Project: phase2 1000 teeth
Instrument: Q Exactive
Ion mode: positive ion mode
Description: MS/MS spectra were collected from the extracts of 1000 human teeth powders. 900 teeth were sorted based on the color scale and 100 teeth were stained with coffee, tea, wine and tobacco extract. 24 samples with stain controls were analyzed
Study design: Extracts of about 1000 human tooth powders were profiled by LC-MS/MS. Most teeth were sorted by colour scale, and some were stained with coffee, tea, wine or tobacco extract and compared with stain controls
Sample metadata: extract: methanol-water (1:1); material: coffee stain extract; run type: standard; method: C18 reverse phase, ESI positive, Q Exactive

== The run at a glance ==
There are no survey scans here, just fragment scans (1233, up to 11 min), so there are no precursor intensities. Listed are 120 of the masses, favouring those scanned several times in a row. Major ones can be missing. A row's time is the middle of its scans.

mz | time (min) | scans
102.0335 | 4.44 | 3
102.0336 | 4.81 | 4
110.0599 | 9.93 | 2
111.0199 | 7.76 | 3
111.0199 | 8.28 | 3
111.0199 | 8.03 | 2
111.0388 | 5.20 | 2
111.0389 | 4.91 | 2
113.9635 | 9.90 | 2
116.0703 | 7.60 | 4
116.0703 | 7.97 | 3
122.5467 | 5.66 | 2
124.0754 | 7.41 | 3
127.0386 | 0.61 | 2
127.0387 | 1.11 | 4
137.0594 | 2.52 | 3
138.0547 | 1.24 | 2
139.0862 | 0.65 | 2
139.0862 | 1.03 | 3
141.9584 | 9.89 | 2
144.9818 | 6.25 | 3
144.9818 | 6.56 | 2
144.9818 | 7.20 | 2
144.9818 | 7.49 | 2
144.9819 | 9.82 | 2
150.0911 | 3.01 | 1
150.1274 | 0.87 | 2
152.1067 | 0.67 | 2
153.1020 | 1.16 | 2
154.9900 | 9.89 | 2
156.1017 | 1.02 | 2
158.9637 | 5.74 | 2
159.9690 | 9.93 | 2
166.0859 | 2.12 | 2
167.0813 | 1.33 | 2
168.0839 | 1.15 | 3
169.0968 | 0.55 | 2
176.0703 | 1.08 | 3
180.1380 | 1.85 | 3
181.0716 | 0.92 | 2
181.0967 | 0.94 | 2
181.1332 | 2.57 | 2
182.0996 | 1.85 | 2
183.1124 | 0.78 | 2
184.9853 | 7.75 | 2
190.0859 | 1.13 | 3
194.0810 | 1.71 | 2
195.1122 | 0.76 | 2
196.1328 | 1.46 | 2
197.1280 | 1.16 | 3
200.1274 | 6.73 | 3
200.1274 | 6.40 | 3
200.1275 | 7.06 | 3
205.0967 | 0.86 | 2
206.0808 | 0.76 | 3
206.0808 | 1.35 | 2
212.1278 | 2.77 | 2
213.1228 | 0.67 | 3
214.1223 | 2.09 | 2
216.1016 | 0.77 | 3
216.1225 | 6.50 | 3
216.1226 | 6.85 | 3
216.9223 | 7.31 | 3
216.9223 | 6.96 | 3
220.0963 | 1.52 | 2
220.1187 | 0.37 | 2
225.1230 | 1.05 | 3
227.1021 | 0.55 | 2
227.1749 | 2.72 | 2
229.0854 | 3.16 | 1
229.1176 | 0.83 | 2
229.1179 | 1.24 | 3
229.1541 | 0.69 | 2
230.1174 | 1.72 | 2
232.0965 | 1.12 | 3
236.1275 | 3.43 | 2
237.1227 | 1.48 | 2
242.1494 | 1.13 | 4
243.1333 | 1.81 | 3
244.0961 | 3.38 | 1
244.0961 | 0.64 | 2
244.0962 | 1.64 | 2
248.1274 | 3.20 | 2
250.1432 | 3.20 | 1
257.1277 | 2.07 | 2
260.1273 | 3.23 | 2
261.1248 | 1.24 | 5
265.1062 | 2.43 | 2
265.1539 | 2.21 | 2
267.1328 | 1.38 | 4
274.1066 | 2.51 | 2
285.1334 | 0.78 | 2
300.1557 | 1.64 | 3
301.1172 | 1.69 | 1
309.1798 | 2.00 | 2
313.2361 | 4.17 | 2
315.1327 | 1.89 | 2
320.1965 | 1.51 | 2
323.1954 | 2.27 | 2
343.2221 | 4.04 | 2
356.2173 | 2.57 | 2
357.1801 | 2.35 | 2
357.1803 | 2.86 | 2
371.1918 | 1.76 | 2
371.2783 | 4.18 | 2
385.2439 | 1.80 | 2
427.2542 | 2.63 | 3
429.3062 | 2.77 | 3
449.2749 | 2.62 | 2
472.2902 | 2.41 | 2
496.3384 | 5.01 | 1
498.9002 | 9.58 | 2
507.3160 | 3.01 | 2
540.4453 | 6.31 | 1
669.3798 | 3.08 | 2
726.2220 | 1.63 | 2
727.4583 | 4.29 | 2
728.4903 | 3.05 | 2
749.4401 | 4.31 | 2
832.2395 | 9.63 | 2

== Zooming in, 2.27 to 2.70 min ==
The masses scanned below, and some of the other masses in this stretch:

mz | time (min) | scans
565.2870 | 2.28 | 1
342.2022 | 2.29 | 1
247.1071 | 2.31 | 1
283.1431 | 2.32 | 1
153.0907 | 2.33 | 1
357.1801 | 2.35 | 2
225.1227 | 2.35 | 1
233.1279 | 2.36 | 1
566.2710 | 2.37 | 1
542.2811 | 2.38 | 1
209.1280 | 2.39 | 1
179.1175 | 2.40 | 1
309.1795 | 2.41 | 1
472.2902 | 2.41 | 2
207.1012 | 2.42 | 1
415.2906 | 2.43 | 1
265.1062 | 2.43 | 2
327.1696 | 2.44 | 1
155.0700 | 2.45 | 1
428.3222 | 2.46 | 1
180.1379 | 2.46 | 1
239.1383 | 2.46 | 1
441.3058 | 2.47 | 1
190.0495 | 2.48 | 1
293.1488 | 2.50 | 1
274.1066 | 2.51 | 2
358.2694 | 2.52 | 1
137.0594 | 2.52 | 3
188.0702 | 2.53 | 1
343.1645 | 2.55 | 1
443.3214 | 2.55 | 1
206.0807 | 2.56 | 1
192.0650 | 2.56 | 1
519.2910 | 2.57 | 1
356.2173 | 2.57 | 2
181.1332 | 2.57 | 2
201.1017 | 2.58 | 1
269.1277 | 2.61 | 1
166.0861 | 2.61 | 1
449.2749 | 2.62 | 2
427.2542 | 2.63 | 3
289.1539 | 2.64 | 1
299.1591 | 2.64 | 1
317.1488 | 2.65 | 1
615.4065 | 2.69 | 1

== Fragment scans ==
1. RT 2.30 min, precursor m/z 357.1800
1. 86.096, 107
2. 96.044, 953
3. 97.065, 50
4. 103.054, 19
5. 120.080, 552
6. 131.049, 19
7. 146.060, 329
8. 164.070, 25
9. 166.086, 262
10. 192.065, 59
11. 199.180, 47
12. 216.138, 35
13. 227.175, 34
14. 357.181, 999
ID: Likely formula C20H24N2O4 ([M+H]+, ion C20H25N2O4+). Likely class: Carboxylic acids and derivatives.
Peaks:
86.096 C5H12N+
96.044 C5H6NO+
97.065 C6H9O+
120.080 C8H10N+
146.060 C9H8NO+
166.086 C9H12NO2+
192.065 C10H10NO3+
357.181 precursor

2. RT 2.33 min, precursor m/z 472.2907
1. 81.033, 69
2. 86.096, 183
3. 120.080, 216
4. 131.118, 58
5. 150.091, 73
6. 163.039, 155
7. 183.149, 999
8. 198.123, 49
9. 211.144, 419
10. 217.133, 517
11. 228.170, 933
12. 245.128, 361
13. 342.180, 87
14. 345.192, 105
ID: Likely formula C25H37N5O4 ([M+H]+, ion C25H38N5O4+).
Peaks:
81.033 C5H5O+
86.096 C5H12N+
120.080 C8H10N+
131.118 C6H15N2O+
150.091 C9H12NO+
163.039 C9H7O3+
183.149 C10H19N2O+
198.123 C9H16N3O2+
211.144 C11H19N2O2+
217.133 C13H17N2O+
228.170 C11H22N3O2+
245.128 C14H17N2O2+
342.180 C19H24N3O3+
345.192 C18H25N4O3+

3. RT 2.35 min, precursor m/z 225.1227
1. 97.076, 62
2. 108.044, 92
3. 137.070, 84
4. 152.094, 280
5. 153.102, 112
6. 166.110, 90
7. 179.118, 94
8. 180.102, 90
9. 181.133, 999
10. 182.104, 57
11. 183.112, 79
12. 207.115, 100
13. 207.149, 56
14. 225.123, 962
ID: The ion is C11H17N2O3+.
Peaks:
97.076 C5H9N2+
108.044 C6H6NO+
137.070 C7H9N2O+ (loss of C4H8O2)
152.094 C8H12N2O+•
153.102 C8H13N2O+ (loss of C3H4O2)
179.118 C10H15N2O+ (loss of CH2O2)
180.102 C10H14NO2+ (loss of CH3NO)
181.133 C10H17N2O+ (loss of CO2)
183.112 C9H15N2O2+ (loss of C2H2O)
225.123 precursor

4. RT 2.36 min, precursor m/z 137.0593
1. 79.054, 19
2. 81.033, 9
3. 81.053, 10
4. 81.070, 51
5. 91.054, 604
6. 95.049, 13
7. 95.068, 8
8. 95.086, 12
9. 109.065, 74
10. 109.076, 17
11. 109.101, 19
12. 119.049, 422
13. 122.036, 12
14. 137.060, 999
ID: The ion is C8H9O2+.
Peaks:
81.070 C6H9+ (loss of C2O2)
91.054 C7H7+ (loss of CH2O2)
109.065 C7H9O+ (loss of CO)
119.049 C8H7O+ (loss of H2O)
137.060 precursor

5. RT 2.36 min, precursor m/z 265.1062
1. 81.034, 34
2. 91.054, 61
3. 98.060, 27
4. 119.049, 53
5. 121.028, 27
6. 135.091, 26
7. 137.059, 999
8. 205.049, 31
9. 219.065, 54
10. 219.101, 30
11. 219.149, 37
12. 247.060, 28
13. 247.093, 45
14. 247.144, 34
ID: The ion is C14H17O5+.
Peaks:
91.054 C7H7+
119.049 C8H7O+
137.059 C8H9O2+
219.065 C12H11O4+ (loss of C2H6O)

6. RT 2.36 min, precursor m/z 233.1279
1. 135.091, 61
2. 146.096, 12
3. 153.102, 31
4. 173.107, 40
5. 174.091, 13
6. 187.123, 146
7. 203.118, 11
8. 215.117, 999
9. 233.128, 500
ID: The ion is C13H17N2O2+.
Peaks:
135.091 C8H11N2+ (loss of C5H6O2)
173.107 C11H13N2+ (loss of C2H4O2)
187.123 C12H15N2+ (loss of CH2O2)
215.117 C13H15N2O+ (loss of H2O)
233.128 precursor

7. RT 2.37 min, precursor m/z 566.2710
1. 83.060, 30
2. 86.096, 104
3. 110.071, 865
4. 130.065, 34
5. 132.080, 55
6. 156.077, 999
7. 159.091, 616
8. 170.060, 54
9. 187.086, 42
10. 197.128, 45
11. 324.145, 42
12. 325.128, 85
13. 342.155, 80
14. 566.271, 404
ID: Likely formula C28H35N7O6 ([M+H]+, ion C28H36N7O6+). Likely class: Polypeptides.
Peaks:
86.096 C5H12N+
110.071 C5H8N3+
132.080 C9H10N+
156.077 C6H10N3O2+
159.091 C10H11N2+
170.060 C11H8NO+
187.086 C11H11N2O+
197.128 C10H17N2O2+
324.145 C17H18N5O2+
325.128 C17H17N4O3+
342.155 C17H20N5O3+
566.271 precursor
Possible structures (probability):
CCC(C)C(NC(=O)C1CCC(=O)N1)C(=O)NC(Cc1c[nH]c2ccccc12)C(=O)NC(Cc1cnc[nH]1)C(=O)O as [M+H]+ (in silico) 0.14
CC(C)CC(NC(=O)C1CCC(=O)N1)C(=O)NC(Cc1c[nH]c2ccccc12)C(=O)NC(Cc1cnc[nH]1)C(=O)O as [M+H]+ (in silico) 0.04
CCC(C)C(NC(=O)C(N)CCC(=O)O)C(=O)NC(Cc1c[nH]c2ccccc12)C(=O)NC(Cc1cnc[nH]1)C(=O)O as [M+H-H2O]+ (in silico) 0.03
something else 0.79

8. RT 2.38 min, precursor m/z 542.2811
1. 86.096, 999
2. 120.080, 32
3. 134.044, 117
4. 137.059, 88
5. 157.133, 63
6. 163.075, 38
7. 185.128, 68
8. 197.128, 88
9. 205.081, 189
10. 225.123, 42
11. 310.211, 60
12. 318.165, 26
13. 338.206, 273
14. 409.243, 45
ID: Fragments with one fitting formula: 157.133 C8H17N2O+, 86.096 C5H12N+. Possible markers: 86.096 (leucine or isoleucine immonium). Tentative formulas, best first: C24H40N5O9+, score 0.15. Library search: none.

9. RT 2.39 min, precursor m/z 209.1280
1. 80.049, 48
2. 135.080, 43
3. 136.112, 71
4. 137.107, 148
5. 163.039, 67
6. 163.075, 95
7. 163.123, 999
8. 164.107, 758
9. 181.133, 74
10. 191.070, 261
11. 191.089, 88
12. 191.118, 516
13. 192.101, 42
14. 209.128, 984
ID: The ion is C11H17N2O2+.
Peaks:
80.049 C5H6N+
135.080 C9H11O+ (loss of C2H6N2O)
136.112 C9H14N+ (loss of C2H3NO2)
137.107 C8H13N2+ (loss of C3H4O2)
163.075 C10H11O2+ (loss of CH6N2)
163.123 C10H15N2+ (loss of CH2O2)
164.107 C10H14NO+ (loss of CH3NO)
181.133 C10H17N2O+ (loss of CO)
191.118 C11H15N2O+ (loss of H2O)
192.101 C11H14NO2+ (loss of NH3)
209.128 precursor

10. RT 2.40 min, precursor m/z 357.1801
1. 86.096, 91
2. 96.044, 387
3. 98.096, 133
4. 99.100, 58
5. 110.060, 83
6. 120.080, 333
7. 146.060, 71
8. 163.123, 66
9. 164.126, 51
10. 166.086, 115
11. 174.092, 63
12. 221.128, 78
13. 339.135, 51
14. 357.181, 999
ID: Ion formula probably C20H25N2O4+.
Peaks:
86.096 C5H12N+
96.044 C5H6NO+
98.096 C6H12N+
110.060 C6H8NO+
120.080 C8H10N+
146.060 C9H8NO+
163.123 C10H15N2+
166.086 C9H12NO2+
174.092 C11H12NO+
221.128 C12H17N2O2+
357.181 precursor

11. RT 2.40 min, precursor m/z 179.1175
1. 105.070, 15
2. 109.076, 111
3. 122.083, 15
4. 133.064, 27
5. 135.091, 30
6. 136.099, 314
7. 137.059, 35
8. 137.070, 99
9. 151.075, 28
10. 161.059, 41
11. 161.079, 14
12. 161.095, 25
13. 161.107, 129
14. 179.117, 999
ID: The ion is C10H15N2O+.
Peaks:
105.070 C8H9+ (loss of C2H6N2O)
109.076 C6H9N2+ (loss of C4H6O)
133.064 C9H9O+ (loss of CH6N2)
135.091 C8H11N2+ (loss of C2H4O)
136.099 C8H12N2+•
137.070 C7H9N2O+ (loss of C3H6)
161.107 C10H13N2+ (loss of H2O)
179.117 precursor

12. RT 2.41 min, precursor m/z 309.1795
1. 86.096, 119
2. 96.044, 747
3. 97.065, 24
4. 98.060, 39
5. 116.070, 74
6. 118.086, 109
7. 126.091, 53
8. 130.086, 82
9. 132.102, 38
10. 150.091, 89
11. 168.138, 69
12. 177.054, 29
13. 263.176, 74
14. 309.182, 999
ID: Ion formula probably C16H25N2O4+.
Peaks:
86.096 C5H12N+
96.044 C5H6NO+
98.060 C5H8NO+
116.070 C5H10NO2+
118.086 C5H12NO2+
126.091 C7H12NO+
130.086 C6H12NO2+
132.102 C6H14NO2+
150.091 C9H12NO+
168.138 C10H18NO+
309.182 precursor

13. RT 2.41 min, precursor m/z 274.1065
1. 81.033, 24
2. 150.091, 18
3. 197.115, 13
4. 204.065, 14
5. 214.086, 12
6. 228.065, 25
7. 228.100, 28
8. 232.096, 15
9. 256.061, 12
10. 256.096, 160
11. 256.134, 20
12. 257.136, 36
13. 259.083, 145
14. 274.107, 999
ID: The ion is C15H16NO4+.
Peaks:
81.033 C5H5O+
150.091 C9H12NO+
204.065 C11H10NO3+ (loss of C4H6O)
214.086 C13H12NO2+ (loss of C2H4O2)
228.065 C13H10NO3+ (loss of C2H6O)
232.096 C13H14NO3+ (loss of C2H2O)
256.096 C15H14NO3+ (loss of H2O)
259.083 C14H13NO4+•
274.107 precursor

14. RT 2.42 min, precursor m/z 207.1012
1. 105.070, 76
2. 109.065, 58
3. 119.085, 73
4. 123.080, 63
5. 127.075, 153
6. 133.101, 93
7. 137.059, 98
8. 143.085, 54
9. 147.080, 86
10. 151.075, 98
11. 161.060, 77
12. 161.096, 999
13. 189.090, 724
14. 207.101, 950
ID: The ion is C12H15O3+.
Peaks:
105.070 C8H9+
109.065 C7H9O+ (loss of C5H6O2)
119.085 C9H11+ (loss of C3H4O3)
123.080 C8H11O+ (loss of C4H4O2)
127.075 C7H11O2+ (loss of C5H4O)
133.101 C10H13+ (loss of C2H2O3)
137.059 C8H9O2+ (loss of C4H6O)
143.085 C11H11+ (loss of CH2O2 + H2O)
147.080 C10H11O+ (loss of C2H4O2)
151.075 C9H11O2+ (loss of C3H4O)
161.060 C10H9O2+ (loss of C2H6O)
161.096 C11H13O+ (loss of CH2O2)
189.090 C12H13O2+ (loss of H2O)
207.101 precursor

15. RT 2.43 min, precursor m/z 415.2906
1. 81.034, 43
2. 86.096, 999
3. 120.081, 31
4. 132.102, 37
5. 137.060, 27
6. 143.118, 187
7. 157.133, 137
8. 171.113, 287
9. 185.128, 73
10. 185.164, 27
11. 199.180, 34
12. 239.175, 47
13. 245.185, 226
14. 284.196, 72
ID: Likely formula C20H38N4O5 ([M+H]+, ion C20H39N4O5+).
Peaks:
81.034 C5H5O+
86.096 C5H12N+
143.118 C7H15N2O+
157.133 C8H17N2O+
171.113 C8H15N2O2+
185.128 C9H17N2O2+
239.175 C13H23N2O2+
245.185 C12H25N2O3+
284.196 C14H26N3O3+

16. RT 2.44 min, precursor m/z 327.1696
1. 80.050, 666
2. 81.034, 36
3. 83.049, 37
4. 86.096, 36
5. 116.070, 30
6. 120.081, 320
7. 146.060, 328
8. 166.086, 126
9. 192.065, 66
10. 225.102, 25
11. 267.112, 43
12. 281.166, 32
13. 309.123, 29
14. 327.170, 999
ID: The ion is C19H23N2O3+.
Peaks:
80.050 C5H6N+
81.034 C5H5O+
83.049 C5H7O+
86.096 C5H12N+
116.070 C5H10NO2+
120.081 C8H10N+
146.060 C9H8NO+
166.086 C9H12NO2+
192.065 C10H10NO3+
267.112 C16H15N2O2+ (loss of C3H8O)
327.170 precursor

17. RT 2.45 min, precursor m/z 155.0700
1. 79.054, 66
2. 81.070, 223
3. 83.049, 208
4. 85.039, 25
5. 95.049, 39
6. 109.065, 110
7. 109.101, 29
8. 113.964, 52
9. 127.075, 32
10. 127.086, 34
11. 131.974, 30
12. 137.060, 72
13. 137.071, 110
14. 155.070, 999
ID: The ion is C8H11O3+.
Peaks:
79.054 C6H7+ (loss of C2H4O3)
81.070 C6H9+ (loss of C2H2O3)
83.049 C5H7O+ (loss of C3H4O2)
95.049 C6H7O+ (loss of C2H4O2)
109.065 C7H9O+ (loss of CH2O2)
127.075 C7H11O2+ (loss of CO)
137.060 C8H9O2+ (loss of H2O)
155.070 precursor
Possible structures for C8H10O3 [M+H]+ (probability):
hexahydrophthalic anhydride, O=C1OC(=O)C2CCCCC12 0.30
something else 0.70

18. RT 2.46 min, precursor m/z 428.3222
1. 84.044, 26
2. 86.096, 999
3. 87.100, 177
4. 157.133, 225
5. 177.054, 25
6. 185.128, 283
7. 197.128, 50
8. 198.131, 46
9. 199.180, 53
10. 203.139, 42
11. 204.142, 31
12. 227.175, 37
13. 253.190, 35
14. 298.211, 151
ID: The ion is C21H42N5O4+.
Peaks:
86.096 C5H12N+
157.133 C8H17N2O+
185.128 C9H17N2O2+
197.128 C10H17N2O2+
199.180 C11H23N2O+
203.139 C9H19N2O3+
298.211 C15H28N3O3+

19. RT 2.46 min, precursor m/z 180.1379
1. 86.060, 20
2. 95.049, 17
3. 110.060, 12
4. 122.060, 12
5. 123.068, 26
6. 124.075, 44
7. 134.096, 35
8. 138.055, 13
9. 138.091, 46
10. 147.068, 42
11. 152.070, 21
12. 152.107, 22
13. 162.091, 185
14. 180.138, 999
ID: The ion is C11H18NO+.

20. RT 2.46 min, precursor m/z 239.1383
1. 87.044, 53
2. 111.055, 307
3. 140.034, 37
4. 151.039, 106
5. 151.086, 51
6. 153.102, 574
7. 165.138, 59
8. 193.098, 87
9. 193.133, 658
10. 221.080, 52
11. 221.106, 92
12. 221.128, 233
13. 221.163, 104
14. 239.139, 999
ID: Likely formula C12H18N2O3 ([M+H]+, ion C12H19N2O3+).
Peaks:
87.044 C4H7O2+
111.055 C5H7N2O+
140.034 C6H6NO3+ (loss of C6H13N)
151.039 C8H7O3+ (loss of C4H12N2)
151.086 C8H11N2O+ (loss of C4H8O2)
153.102 C8H13N2O+ (loss of C4H6O2)
165.138 C10H17N2+ (loss of C2H2O3)
193.098 C10H13N2O2+ (loss of C2H6O)
193.133 C11H17N2O+ (loss of CH2O2)
221.128 C12H17N2O2+ (loss of H2O)
239.139 precursor

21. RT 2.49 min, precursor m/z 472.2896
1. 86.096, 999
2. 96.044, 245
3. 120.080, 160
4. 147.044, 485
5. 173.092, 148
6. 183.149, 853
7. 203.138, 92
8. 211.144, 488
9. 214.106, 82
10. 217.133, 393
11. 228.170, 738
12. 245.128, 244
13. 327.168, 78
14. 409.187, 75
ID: Likely formula C25H37N5O4 ([M+H]+, ion C25H38N5O4+).
Peaks:
86.096 C5H12N+
96.044 C5H6NO+
120.080 C8H10N+
147.044 C9H7O2+
173.092 C7H13N2O3+
183.149 C10H19N2O+
203.138 C9H19N2O3+
211.144 C11H19N2O2+
214.106 C10H16NO4+
217.133 C13H17N2O+
228.170 C11H22N3O2+
245.128 C14H17N2O2+

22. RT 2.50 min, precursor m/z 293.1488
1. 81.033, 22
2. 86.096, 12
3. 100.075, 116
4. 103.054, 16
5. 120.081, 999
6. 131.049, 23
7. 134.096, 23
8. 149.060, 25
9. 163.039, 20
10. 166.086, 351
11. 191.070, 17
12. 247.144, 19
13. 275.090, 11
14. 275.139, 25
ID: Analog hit: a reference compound | CCC(=O)NC(Cc1ccccc1)C(=O)O | [M+H]+ | delta +71.0371 | +C3H5NO. (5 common, 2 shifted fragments) Ion C15H21N2O4+, neutral C15H20N2O4.
Peaks:
103.054 C8H7+
120.081 C8H10N+
131.049 C9H7O+
149.060 C9H9O2+
166.086 C9H12NO2+
247.144 C14H19N2O2+ (loss of CH2O2)

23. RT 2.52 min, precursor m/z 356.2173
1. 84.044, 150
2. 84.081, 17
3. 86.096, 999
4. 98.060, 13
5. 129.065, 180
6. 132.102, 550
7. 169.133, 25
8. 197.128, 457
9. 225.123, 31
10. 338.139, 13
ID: The ion is C17H30N3O5+.
Peaks:
84.044 C4H6NO+
86.096 C5H12N+
129.065 C5H9N2O2+
132.102 C6H14NO2+
197.128 C10H17N2O2+

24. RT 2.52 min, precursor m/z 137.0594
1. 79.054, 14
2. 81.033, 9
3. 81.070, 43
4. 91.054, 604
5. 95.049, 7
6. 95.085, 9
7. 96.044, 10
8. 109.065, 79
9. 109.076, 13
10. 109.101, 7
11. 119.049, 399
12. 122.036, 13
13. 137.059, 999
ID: The ion is C8H9O2+.
Peaks:
81.070 C6H9+ (loss of C2O2)
91.054 C7H7+ (loss of CH2O2)
109.065 C7H9O+ (loss of CO)
119.049 C8H7O+ (loss of H2O)
137.059 precursor

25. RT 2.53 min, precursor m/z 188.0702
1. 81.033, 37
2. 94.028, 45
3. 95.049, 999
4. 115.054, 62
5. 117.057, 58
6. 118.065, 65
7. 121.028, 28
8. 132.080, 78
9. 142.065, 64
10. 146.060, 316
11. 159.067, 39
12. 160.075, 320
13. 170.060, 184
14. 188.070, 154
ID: The ion is C11H10NO2+.
Peaks:
94.028 C5H4NO+ (loss of C6H6O)
95.049 C6H7O+ (loss of C5H3NO)
115.054 C9H7+ (loss of C2H3NO2)
118.065 C8H8N+ (loss of C3H2O2)
132.080 C9H10N+ (loss of C2O2)
142.065 C10H8N+ (loss of CH2O2)
146.060 C9H8NO+ (loss of C2H2O)
160.075 C10H10NO+ (loss of CO)
170.060 C11H8NO+ (loss of H2O)
188.070 precursor

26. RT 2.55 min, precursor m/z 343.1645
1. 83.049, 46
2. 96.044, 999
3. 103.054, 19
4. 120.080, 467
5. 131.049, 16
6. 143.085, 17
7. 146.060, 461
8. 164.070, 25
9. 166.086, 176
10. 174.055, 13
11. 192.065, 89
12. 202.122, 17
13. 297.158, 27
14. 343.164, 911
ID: Likely formula C19H22N2O4 ([M+H]+, ion C19H23N2O4+). Likely class: Carboxylic acids and derivatives.
Peaks:
83.049 C5H7O+
96.044 C5H6NO+
120.080 C8H10N+
146.060 C9H8NO+
166.086 C9H12NO2+
192.065 C10H10NO3+
343.164 precursor

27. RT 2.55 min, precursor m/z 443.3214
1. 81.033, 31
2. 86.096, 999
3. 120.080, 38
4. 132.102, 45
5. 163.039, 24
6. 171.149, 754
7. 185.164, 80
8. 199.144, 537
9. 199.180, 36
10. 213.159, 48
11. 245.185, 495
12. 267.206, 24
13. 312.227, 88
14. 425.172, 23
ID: Likely formula C22H42N4O5 ([M+H]+, ion C22H43N4O5+).
Peaks:
86.096 C5H12N+
132.102 C6H14NO2+
171.149 C9H19N2O+
185.164 C10H21N2O+
199.144 C10H19N2O2+
213.159 C11H21N2O2+
245.185 C12H25N2O3+
312.227 C16H30N3O3+

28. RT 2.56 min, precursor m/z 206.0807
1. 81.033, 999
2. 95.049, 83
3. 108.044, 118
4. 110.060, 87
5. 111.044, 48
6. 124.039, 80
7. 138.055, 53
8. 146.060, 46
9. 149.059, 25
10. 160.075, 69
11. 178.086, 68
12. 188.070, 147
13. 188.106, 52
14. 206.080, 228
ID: Likely formula C11H11NO3 ([M+H]+, ion C11H12NO3+).
Peaks:
81.033 C5H5O+
95.049 C6H7O+
108.044 C6H6NO+ (loss of C5H6O2)
110.060 C6H8NO+ (loss of C5H4O2)
111.044 C6H7O2+ (loss of C5H5NO)
124.039 C6H6NO2+ (loss of C5H6O)
138.055 C7H8NO2+ (loss of C4H4O)
146.060 C9H8NO+ (loss of C2H4O2)
160.075 C10H10NO+ (loss of CH2O2)
178.086 C10H12NO2+ (loss of CO)
188.070 C11H10NO2+ (loss of H2O)
206.080 precursor

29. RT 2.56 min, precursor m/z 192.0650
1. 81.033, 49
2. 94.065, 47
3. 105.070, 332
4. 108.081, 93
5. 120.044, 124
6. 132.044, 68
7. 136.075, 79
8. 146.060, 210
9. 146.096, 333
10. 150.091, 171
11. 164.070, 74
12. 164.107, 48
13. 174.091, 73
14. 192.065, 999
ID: The ion is C10H10NO3+. May be an in-source fragment.
Peaks:
81.033 C5H5O+
94.065 C6H8N+ (loss of C4H2O3)
105.070 C8H9+ (loss of C2HNO3)
108.081 C7H10N+ (loss of C3O3)
120.044 C7H6NO+ (loss of C3H4O2)
132.044 C8H6NO+ (loss of C2H4O2)
136.075 C8H10NO+ (loss of C2O2)
146.060 C9H8NO+ (loss of CH2O2)
164.070 C9H10NO2+ (loss of CO)
192.065 precursor

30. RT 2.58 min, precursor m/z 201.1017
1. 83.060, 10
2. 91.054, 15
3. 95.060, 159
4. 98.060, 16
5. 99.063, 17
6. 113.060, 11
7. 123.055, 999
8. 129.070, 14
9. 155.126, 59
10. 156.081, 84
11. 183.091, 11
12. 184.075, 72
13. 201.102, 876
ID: Likely formula C12H12N2O ([M+H]+, ion C12H13N2O+).
Peaks:
95.060 C5H7N2+
123.055 C6H7N2O+ (loss of C6H6)
156.081 C11H10N+ (loss of CH3NO)
184.075 C12H10NO+ (loss of NH3)
201.102 precursor
Possible structures for C12H12N2O [M+H]+ (probability):
3-benzyl-5-methyl-1H-pyrazin-2-one, Cc1c[nH]c(=O)c(Cc2ccccc2)n1 0.19
Cc1cnc(Cc2ccccc2)c(=O)[nH]1 (in silico) 0.04
something else 0.77

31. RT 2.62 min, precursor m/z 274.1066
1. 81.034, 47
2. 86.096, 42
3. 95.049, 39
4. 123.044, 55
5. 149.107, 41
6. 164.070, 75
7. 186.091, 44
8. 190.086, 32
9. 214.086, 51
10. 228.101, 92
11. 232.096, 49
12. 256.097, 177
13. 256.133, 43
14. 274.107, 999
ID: The ion is C15H16NO4+.
Peaks:
81.034 C5H5O+
95.049 C6H7O+
123.044 C7H7O2+
164.070 C9H10NO2+
186.091 C12H12NO+ (loss of C3H4O3)
190.086 C11H12NO2+ (loss of C4H4O2)
214.086 C13H12NO2+ (loss of C2H4O2)
228.101 C14H14NO2+ (loss of CH2O2)
232.096 C13H14NO3+ (loss of C2H2O)
256.097 C15H14NO3+ (loss of H2O)
274.107 precursor

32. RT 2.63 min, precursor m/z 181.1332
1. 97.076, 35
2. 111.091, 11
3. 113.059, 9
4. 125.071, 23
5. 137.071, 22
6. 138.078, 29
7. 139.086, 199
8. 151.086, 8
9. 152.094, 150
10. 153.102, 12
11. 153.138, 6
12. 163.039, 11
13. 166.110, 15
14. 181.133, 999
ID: Likely formula C10H16N2O ([M+H]+, ion C10H17N2O+).
Peaks:
97.076 C5H9N2+ (loss of C5H8O)
111.091 C6H11N2+ (loss of C4H6O)
125.071 C6H9N2O+ (loss of C4H8)
137.071 C7H9N2O+ (loss of C3H8)
138.078 C7H10N2O+•
139.086 C7H11N2O+ (loss of C3H6)
152.094 C8H12N2O+•
153.102 C8H13N2O+ (loss of C2H4)
181.133 precursor
Possible structures for C10H16N2O [M+H]+ (probability):
5-sec-Butyl-3-methoxy-2-methylpyrazine, CCC(C)c1cnc(C)c(OC)n1 0.17
CCc1ncc(C(C)CC)[nH]c1=O (in silico) 0.11
CCC(C)c1nc(C)cnc1OC 0.06
CCc1cnc(C(C)CC)c(=O)[nH]1 (in silico) 0.03
something else 0.63

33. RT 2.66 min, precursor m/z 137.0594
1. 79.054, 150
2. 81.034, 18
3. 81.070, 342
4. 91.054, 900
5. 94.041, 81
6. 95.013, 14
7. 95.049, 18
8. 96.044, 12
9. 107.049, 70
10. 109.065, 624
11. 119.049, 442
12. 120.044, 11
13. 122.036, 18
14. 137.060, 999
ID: The ion is C8H9O2+.
Peaks:
79.054 C6H7+ (loss of C2H2O2)
81.070 C6H9+ (loss of C2O2)
91.054 C7H7+ (loss of CH2O2)
107.049 C7H7O+ (loss of CH2O)
109.065 C7H9O+ (loss of CO)
119.049 C8H7O+ (loss of H2O)
137.060 precursor

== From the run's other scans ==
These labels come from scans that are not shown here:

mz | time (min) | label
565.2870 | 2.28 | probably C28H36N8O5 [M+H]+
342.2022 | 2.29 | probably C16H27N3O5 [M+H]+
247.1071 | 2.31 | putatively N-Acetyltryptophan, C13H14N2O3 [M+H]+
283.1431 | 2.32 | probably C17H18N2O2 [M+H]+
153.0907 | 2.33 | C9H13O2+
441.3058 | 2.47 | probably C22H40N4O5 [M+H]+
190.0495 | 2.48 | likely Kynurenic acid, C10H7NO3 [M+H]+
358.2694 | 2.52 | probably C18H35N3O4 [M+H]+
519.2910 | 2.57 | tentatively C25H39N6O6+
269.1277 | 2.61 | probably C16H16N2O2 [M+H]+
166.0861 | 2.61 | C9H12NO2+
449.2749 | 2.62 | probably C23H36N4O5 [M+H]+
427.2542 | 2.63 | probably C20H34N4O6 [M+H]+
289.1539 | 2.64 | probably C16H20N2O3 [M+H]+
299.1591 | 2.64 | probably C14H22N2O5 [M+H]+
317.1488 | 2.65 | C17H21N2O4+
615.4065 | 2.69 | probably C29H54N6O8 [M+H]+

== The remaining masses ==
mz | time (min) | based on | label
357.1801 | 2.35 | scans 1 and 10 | probably C20H24N2O4 [M+H]+
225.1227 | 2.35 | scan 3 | C11H17N2O3+
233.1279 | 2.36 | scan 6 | C13H17N2O2+
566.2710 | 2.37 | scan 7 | probably C28H35N7O6 [M+H]+
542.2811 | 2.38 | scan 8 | unknown
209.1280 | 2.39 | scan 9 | C11H17N2O2+
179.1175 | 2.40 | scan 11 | C10H15N2O+
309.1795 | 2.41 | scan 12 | tentatively C16H25N2O4+
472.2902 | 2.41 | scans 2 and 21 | probably C25H37N5O4 [M+H]+
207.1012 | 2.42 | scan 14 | C12H15O3+
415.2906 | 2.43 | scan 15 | probably C20H38N4O5 [M+H]+
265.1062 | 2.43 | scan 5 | C14H17O5+
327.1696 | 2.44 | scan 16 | C19H23N2O3+
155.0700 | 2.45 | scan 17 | C8H11O3+
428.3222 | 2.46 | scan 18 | C21H42N5O4+
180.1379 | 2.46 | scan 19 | probably C11H18NO+
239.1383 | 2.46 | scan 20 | probably C12H18N2O3 [M+H]+
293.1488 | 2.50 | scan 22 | probably C15H20N2O4 [M+H]+
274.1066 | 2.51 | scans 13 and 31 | C15H16NO4+
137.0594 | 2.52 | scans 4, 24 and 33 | C8H9O2+
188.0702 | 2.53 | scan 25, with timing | probably [M+H-H2O]+ of the molecule that gives 206.0807 (C11H11NO3)
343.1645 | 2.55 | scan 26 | probably C19H22N2O4 [M+H]+
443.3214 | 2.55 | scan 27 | probably C22H42N4O5 [M+H]+
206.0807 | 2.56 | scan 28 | probably C11H11NO3 [M+H]+
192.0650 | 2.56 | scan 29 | probably C10H10NO3+
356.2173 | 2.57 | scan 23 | C17H30N3O5+
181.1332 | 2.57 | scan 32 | probably C10H16N2O [M+H]+
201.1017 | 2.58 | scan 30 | probably C12H12N2O [M+H]+

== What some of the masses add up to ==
- At 2.56 min, 2 masses probably come from one molecule, C11H11NO3: 206.0807 [M+H]+ and 188.0702 [M+H-H2O]+.